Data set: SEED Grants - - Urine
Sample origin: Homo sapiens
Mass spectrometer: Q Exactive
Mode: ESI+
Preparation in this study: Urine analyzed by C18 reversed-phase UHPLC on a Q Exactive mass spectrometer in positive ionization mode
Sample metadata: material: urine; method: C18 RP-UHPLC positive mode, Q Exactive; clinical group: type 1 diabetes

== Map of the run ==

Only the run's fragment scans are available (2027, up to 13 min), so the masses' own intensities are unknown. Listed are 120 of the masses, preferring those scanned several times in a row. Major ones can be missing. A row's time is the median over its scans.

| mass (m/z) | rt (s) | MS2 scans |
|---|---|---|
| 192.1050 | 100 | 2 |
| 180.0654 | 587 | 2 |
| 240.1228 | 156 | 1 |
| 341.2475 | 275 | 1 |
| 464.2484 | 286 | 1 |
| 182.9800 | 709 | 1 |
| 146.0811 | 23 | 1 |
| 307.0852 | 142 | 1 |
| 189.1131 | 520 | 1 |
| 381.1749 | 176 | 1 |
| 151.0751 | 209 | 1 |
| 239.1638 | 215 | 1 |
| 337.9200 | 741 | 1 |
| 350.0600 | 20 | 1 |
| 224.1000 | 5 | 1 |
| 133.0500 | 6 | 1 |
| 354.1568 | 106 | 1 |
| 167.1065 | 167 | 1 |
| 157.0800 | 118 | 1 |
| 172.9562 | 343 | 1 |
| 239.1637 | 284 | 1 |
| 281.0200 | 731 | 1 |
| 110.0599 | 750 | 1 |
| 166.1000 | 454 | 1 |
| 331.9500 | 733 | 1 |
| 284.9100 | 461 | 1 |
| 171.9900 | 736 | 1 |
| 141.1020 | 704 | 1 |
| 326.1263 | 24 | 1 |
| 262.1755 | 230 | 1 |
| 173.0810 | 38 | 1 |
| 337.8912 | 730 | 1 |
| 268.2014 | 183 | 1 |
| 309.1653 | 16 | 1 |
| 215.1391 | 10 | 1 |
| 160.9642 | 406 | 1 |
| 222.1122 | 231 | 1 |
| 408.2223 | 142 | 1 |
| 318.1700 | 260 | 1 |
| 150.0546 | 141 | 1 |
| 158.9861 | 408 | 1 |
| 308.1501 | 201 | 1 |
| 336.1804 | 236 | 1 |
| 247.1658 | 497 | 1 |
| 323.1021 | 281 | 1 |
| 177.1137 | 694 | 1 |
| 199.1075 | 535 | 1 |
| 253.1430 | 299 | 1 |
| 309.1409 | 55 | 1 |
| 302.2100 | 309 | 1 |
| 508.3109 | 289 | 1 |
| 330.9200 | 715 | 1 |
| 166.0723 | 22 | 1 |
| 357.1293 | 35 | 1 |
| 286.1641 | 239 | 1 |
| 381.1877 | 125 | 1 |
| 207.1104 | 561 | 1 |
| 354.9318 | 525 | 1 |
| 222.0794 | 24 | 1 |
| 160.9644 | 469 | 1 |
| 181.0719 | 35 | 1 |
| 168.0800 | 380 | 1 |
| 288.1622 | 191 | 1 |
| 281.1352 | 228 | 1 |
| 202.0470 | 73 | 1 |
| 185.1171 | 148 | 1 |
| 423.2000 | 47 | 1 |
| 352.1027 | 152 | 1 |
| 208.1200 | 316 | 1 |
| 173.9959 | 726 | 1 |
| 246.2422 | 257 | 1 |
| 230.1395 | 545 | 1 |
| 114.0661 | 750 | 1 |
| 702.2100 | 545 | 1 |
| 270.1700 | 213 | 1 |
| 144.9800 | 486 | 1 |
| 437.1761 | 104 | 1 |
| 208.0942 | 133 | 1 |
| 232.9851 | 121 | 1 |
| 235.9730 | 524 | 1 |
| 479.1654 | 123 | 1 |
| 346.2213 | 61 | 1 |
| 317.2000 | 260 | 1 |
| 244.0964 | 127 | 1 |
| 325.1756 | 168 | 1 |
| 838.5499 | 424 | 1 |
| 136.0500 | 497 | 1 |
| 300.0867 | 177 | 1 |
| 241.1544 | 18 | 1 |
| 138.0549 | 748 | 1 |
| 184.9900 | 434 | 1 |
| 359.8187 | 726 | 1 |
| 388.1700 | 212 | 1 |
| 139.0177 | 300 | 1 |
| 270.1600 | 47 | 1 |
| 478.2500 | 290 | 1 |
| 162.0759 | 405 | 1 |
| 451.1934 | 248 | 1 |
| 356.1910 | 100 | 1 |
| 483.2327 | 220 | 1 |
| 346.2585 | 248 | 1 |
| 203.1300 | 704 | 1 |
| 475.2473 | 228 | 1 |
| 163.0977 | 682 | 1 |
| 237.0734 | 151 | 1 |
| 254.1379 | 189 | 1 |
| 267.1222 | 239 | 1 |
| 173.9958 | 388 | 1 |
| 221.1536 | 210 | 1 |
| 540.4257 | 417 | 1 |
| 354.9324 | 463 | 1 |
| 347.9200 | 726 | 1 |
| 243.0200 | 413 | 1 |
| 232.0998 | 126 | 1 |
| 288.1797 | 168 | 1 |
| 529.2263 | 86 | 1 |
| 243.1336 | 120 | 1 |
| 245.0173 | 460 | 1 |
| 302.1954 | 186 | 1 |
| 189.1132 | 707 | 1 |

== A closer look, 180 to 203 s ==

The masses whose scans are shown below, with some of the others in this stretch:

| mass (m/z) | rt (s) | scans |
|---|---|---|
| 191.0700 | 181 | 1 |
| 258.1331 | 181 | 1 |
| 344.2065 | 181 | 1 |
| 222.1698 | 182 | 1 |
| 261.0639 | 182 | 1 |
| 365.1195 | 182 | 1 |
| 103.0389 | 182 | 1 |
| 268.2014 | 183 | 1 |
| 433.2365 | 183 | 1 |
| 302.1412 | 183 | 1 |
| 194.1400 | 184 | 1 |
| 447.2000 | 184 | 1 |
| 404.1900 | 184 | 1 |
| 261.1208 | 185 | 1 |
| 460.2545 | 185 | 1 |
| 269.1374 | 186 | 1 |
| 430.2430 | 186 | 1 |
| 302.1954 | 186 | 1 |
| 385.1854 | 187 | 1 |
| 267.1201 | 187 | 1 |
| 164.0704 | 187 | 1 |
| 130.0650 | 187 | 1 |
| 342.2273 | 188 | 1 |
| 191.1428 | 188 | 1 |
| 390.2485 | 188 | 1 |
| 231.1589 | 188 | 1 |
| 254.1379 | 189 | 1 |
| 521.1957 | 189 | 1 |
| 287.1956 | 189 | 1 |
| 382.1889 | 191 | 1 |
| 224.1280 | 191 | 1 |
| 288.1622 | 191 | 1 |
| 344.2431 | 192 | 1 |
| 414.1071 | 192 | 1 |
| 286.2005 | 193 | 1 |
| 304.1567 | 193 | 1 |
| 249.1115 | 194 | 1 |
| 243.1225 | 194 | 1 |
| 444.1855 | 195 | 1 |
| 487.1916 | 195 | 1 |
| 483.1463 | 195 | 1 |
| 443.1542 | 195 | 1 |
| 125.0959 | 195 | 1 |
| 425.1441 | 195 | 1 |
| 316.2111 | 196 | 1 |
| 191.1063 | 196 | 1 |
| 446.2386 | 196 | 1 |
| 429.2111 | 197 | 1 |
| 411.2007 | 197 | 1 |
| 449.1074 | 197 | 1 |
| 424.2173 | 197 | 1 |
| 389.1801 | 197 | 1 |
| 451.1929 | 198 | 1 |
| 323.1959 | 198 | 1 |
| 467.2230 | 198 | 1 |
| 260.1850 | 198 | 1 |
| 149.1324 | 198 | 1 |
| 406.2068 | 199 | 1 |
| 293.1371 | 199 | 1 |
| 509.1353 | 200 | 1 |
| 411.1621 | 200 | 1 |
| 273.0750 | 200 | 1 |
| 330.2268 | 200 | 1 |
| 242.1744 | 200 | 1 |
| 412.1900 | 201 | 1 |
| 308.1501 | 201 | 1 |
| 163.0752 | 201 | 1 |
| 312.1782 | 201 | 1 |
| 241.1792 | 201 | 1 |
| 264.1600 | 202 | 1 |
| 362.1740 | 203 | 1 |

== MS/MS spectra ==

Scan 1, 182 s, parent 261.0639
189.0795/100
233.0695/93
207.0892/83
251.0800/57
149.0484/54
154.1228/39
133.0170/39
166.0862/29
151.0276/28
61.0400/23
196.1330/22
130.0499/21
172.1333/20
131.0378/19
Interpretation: Losses from the precursor: CO to 233.0695. Small ions: 130.0499 C5H8NO3+.

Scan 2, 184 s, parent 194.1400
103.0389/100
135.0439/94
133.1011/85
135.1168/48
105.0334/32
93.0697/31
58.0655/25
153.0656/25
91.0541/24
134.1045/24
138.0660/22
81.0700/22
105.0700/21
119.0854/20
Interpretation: Small ions: 135.1168 C10H15+, 133.1011 C10H13+, 119.0854 C9H11+, 58.0655 C3H8N+.

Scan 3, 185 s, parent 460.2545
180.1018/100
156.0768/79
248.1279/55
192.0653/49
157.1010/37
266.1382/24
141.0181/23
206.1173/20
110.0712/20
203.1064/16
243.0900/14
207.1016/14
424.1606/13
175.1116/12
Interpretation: Small ions: 157.1010 C12H13+, 156.0768 C6H10N3O2+, 110.0712 C5H8N3+. Often a marker: 110.0712 (histidine immonium); isomers are possible. Ranked ion formulas (unconfirmed): C23H34N5O5+, score 0.23.

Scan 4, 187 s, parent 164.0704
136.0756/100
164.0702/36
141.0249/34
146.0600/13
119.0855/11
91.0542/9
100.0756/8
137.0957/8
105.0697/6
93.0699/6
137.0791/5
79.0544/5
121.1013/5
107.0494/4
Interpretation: Losses from the precursor: H2O to 146.0600, CO to 136.0756. Likely formula C9H9NO2 ([M+H]+, ion C9H10NO2+). Estimated probability 0.77.

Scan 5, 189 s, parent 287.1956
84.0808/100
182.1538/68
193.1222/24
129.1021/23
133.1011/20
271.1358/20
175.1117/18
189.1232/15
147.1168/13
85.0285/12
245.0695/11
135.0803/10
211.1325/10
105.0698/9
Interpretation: Likely formula C14H26N2O4 ([M+H]+, ion C14H27N2O4+). A better scan would help confirm this. Estimated probability 0.79.
Candidates for C14H26N2O4 [M+H]+, with the chance of each:
  CCCCCC(=O)NCCCCC(NC(C)=O)C(=O)O (in silico): 16%
  something else: 84%

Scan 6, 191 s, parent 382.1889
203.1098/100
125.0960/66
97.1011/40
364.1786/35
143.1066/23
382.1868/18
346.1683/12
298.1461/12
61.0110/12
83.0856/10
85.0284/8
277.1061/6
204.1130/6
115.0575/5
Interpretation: Ion formula probably C16H32NO7S+. Estimated probability 0.51.

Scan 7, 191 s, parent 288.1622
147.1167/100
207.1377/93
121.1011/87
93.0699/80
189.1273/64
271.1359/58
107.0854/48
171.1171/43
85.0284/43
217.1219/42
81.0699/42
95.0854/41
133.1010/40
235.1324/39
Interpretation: Ion formula probably C14H26NO3S+. Estimated probability 0.63.

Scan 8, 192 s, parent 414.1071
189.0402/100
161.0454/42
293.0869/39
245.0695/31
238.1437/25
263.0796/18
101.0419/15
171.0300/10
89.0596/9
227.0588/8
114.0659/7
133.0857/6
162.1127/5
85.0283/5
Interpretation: Small ions: 162.1127 C7H16NO3+, 133.0857 C6H13O3+, 114.0659 C4H8N3O+, 89.0596 C4H9O2+, 85.0283 C4H5O2+. Ranked ion formulas (unconfirmed): C15H20N5O7S+, score 0.38.

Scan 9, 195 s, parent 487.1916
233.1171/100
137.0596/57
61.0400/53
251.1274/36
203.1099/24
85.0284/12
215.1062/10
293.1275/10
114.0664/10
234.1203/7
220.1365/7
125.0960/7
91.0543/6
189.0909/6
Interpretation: Small ions: 125.0960 C8H13O+, 91.0543 C7H7+, 85.0284 C4H5O2+.

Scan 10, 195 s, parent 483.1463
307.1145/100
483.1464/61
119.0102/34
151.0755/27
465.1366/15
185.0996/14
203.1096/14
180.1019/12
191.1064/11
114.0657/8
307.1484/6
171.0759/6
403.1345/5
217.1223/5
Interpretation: Losses from the precursor: H2O to 465.1366, C6H8O6 to 307.1145. Likely formula C20H28O12 ([M+Na]+, ion C20H28NaO12+). Estimated probability 0.71.

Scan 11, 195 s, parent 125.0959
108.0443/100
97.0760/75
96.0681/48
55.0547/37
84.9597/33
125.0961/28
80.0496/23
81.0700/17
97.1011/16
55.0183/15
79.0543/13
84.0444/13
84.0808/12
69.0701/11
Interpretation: Losses from the precursor: CO to 97.1011, C2H6O to 79.0543. Small ions: 97.1011 C7H13+, 97.0760 C5H9N2+, 81.0700 C6H9+, 80.0496 C5H6N+, 55.0547 C4H7+.

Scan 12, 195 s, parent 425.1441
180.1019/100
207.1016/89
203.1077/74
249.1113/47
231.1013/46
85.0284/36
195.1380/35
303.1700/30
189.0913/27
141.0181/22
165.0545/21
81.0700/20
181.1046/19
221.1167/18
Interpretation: Losses from the precursor: C6H8O6 to 249.1113. Ion formula C20H25O10+; adduct and structure open. Estimated probability 0.91.

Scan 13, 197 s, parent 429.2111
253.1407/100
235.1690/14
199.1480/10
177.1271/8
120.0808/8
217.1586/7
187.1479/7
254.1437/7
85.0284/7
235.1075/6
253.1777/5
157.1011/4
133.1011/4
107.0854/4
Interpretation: Ion formula probably C21H33O9+. Some main peaks are unassigned, so the spectrum may be mixed.

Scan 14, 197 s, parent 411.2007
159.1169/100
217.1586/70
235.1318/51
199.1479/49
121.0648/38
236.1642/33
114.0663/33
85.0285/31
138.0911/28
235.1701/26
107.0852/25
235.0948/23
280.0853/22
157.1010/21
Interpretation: Losses from the precursor: C6H8O6 to 235.1701. Ion formula probably C21H31O8+. Estimated probability 0.78.

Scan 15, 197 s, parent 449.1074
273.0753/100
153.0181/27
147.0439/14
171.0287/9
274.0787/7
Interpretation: Ion formula C21H21O11+; adduct and structure open. Estimated probability 0.98.

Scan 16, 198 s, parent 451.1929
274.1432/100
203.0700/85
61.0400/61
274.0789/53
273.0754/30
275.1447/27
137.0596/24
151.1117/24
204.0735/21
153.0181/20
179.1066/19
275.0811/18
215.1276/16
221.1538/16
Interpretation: Ion formula C21H32NaO9+; adduct and structure open. Another ion of the same compound would help confirm this.

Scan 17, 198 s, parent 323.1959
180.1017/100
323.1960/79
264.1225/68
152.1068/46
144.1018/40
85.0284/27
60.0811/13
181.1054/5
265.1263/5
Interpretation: Ion formula C17H27N2O4+; adduct and structure open. Estimated probability 0.99.

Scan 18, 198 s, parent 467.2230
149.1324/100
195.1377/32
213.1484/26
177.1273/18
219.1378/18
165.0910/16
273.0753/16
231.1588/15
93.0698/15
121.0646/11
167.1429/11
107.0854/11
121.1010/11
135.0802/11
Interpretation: Ion formula probably C19H35N2O11+. Estimated probability 0.77.

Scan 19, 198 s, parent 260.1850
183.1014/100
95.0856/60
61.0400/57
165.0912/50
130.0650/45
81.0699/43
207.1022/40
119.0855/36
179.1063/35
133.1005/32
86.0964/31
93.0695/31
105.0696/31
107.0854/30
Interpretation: Ion formula probably C13H26NO4+. Estimated probability 0.57.

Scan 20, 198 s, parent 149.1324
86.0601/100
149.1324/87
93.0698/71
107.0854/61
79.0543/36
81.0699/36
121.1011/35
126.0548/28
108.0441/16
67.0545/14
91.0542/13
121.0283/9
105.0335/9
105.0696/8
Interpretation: Losses from the precursor: C2H4 to 121.1011, C3H6 to 107.0854, C4H8 to 93.0698, C5H8 to 81.0699. Ion formula C11H17+; adduct and structure open. Estimated probability 1.00.

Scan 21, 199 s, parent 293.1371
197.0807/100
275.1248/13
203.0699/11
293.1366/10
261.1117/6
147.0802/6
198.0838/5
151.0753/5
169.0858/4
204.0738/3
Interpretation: Ion formula probably C16H21O5+. A better scan would help confirm this. Estimated probability 0.66.

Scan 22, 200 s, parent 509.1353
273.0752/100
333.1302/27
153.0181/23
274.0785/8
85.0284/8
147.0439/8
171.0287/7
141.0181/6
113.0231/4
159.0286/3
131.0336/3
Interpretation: Small ions: 85.0284 C4H5O2+. Ranked ion formulas (unconfirmed): C17H25N4O14+, score 0.15.

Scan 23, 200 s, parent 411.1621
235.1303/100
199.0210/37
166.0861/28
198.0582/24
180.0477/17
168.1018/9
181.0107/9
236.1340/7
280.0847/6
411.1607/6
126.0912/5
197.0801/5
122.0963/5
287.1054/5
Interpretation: Losses from the precursor: C6H8O6 to 235.1303. Likely formula C18H28O9 ([M+Na]+, ion C18H28NaO9+). Another ion of the same compound would help confirm this. Estimated probability 0.85.

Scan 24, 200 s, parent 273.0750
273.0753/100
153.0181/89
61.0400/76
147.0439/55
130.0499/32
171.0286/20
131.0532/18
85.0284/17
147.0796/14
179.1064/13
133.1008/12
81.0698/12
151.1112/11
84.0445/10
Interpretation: Likely formula C15H12O5 ([M+H]+, ion C15H13O5+).

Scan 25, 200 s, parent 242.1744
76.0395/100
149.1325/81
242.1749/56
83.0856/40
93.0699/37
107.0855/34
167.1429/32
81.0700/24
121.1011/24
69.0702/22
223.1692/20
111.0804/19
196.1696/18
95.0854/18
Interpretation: Ion formula C13H24NO3+; adduct and structure open. Estimated probability 1.00.

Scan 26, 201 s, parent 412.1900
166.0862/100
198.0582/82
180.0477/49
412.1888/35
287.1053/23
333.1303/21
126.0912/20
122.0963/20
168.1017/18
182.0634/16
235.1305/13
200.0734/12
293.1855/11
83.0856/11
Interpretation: Ion formula C19H30N3O5S+; adduct and structure open. Estimated probability 0.93.

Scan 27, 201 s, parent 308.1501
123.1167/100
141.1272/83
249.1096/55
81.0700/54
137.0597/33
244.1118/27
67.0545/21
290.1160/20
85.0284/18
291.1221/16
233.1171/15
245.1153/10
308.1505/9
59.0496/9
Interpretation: Small ions: 141.1272 C9H17O+, 123.1167 C9H15+, 85.0284 C4H5O2+, 81.0700 C6H9+, 67.0545 C5H7+.

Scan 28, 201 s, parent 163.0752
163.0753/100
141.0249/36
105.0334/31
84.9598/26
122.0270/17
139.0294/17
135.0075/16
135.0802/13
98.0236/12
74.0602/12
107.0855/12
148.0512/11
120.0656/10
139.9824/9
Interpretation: Losses from the precursor: CO to 135.0802. Small ions: 135.0802 C9H11O+, 107.0855 C8H11+.

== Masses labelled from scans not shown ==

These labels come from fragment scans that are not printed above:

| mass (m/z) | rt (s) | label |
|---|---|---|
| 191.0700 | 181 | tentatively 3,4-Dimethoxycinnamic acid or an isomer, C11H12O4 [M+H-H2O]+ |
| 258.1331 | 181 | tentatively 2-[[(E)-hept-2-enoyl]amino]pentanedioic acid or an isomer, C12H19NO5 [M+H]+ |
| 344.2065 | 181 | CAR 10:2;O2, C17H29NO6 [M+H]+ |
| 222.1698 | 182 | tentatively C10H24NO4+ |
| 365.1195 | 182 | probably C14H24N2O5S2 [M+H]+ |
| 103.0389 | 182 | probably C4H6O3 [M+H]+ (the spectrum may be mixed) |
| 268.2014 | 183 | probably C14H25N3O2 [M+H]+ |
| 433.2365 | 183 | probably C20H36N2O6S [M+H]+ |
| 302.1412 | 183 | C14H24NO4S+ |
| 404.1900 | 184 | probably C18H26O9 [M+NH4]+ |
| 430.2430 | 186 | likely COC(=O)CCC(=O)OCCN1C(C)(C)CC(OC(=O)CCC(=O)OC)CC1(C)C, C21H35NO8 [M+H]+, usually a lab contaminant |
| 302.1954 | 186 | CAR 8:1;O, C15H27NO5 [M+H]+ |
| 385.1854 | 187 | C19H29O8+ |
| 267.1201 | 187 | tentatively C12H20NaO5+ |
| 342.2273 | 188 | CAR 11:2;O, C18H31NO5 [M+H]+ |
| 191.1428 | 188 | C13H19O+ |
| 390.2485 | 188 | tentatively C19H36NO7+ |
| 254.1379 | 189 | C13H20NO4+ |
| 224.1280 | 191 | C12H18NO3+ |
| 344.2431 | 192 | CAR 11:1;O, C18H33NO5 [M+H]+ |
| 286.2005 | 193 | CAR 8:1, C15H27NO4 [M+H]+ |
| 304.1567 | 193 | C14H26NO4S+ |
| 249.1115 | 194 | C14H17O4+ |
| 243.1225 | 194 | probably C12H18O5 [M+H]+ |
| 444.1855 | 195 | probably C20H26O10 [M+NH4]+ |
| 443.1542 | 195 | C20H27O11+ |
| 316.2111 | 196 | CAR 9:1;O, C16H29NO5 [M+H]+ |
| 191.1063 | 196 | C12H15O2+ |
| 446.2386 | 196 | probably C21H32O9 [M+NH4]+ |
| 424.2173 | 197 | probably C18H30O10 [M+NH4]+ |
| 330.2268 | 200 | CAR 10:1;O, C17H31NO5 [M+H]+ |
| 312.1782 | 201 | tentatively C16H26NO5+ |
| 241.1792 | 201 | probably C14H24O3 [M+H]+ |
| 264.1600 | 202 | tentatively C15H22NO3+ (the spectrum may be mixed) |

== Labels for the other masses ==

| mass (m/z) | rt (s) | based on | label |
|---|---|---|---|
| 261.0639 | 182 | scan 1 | unknown |
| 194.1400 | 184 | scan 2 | unknown |
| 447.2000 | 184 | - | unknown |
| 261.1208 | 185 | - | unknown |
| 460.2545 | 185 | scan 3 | unknown |
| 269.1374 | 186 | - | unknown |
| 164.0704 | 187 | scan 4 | probably C9H9NO2 [M+H]+ |
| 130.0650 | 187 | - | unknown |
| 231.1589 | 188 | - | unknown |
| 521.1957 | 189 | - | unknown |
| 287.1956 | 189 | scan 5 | probably C14H26N2O4 [M+H]+ |
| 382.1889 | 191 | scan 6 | tentatively C16H32NO7S+ |
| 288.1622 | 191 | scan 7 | tentatively C14H26NO3S+ |
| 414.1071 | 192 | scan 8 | unknown |
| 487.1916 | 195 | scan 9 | unknown |
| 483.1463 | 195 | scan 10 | probably C20H28O12 [M+Na]+ |
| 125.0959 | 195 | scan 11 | unknown |
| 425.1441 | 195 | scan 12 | C20H25O10+ |
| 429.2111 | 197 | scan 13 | tentatively C21H33O9+ (the spectrum may be mixed) |
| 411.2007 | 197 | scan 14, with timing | probably [M+H-H2O]+ of the molecule that gives 446.2386 (C21H32O9) |
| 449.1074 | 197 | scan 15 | C21H21O11+ |
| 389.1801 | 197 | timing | probably [M+H]+ of the molecule that gives 411.1621 (C18H28O9) |
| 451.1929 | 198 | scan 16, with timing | probably [M+Na]+ of the molecule that gives 446.2386 (C21H32O9) |
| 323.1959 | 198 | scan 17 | C17H27N2O4+ |
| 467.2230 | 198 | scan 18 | tentatively C19H35N2O11+ |
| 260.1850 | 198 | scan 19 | tentatively C13H26NO4+ |
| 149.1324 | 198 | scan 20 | C11H17+ |
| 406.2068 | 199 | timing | probably [M+NH4]+ of the molecule that gives 411.1621 (C18H28O9) |
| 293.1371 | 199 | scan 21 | tentatively C16H21O5+ |
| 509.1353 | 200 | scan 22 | unknown |
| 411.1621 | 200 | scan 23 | probably C18H28O9 [M+Na]+ |
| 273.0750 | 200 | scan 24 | probably C15H12O5 [M+H]+ |
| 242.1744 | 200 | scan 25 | C13H24NO3+ |
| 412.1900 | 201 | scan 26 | C19H30N3O5S+ |
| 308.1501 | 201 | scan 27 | unknown |
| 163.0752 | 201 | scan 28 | unknown |
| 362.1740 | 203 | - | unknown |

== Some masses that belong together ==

- At 196 s, 3 masses probably come from one molecule, C21H32O9: 446.2386 [M+NH4]+, 451.1929 [M+Na]+ and 411.2007 [M+H-H2O]+.
- At 200 s, 3 masses probably come from one molecule, C18H28O9: 411.1621 [M+Na]+, 389.1801 [M+H]+ and 406.2068 [M+NH4]+.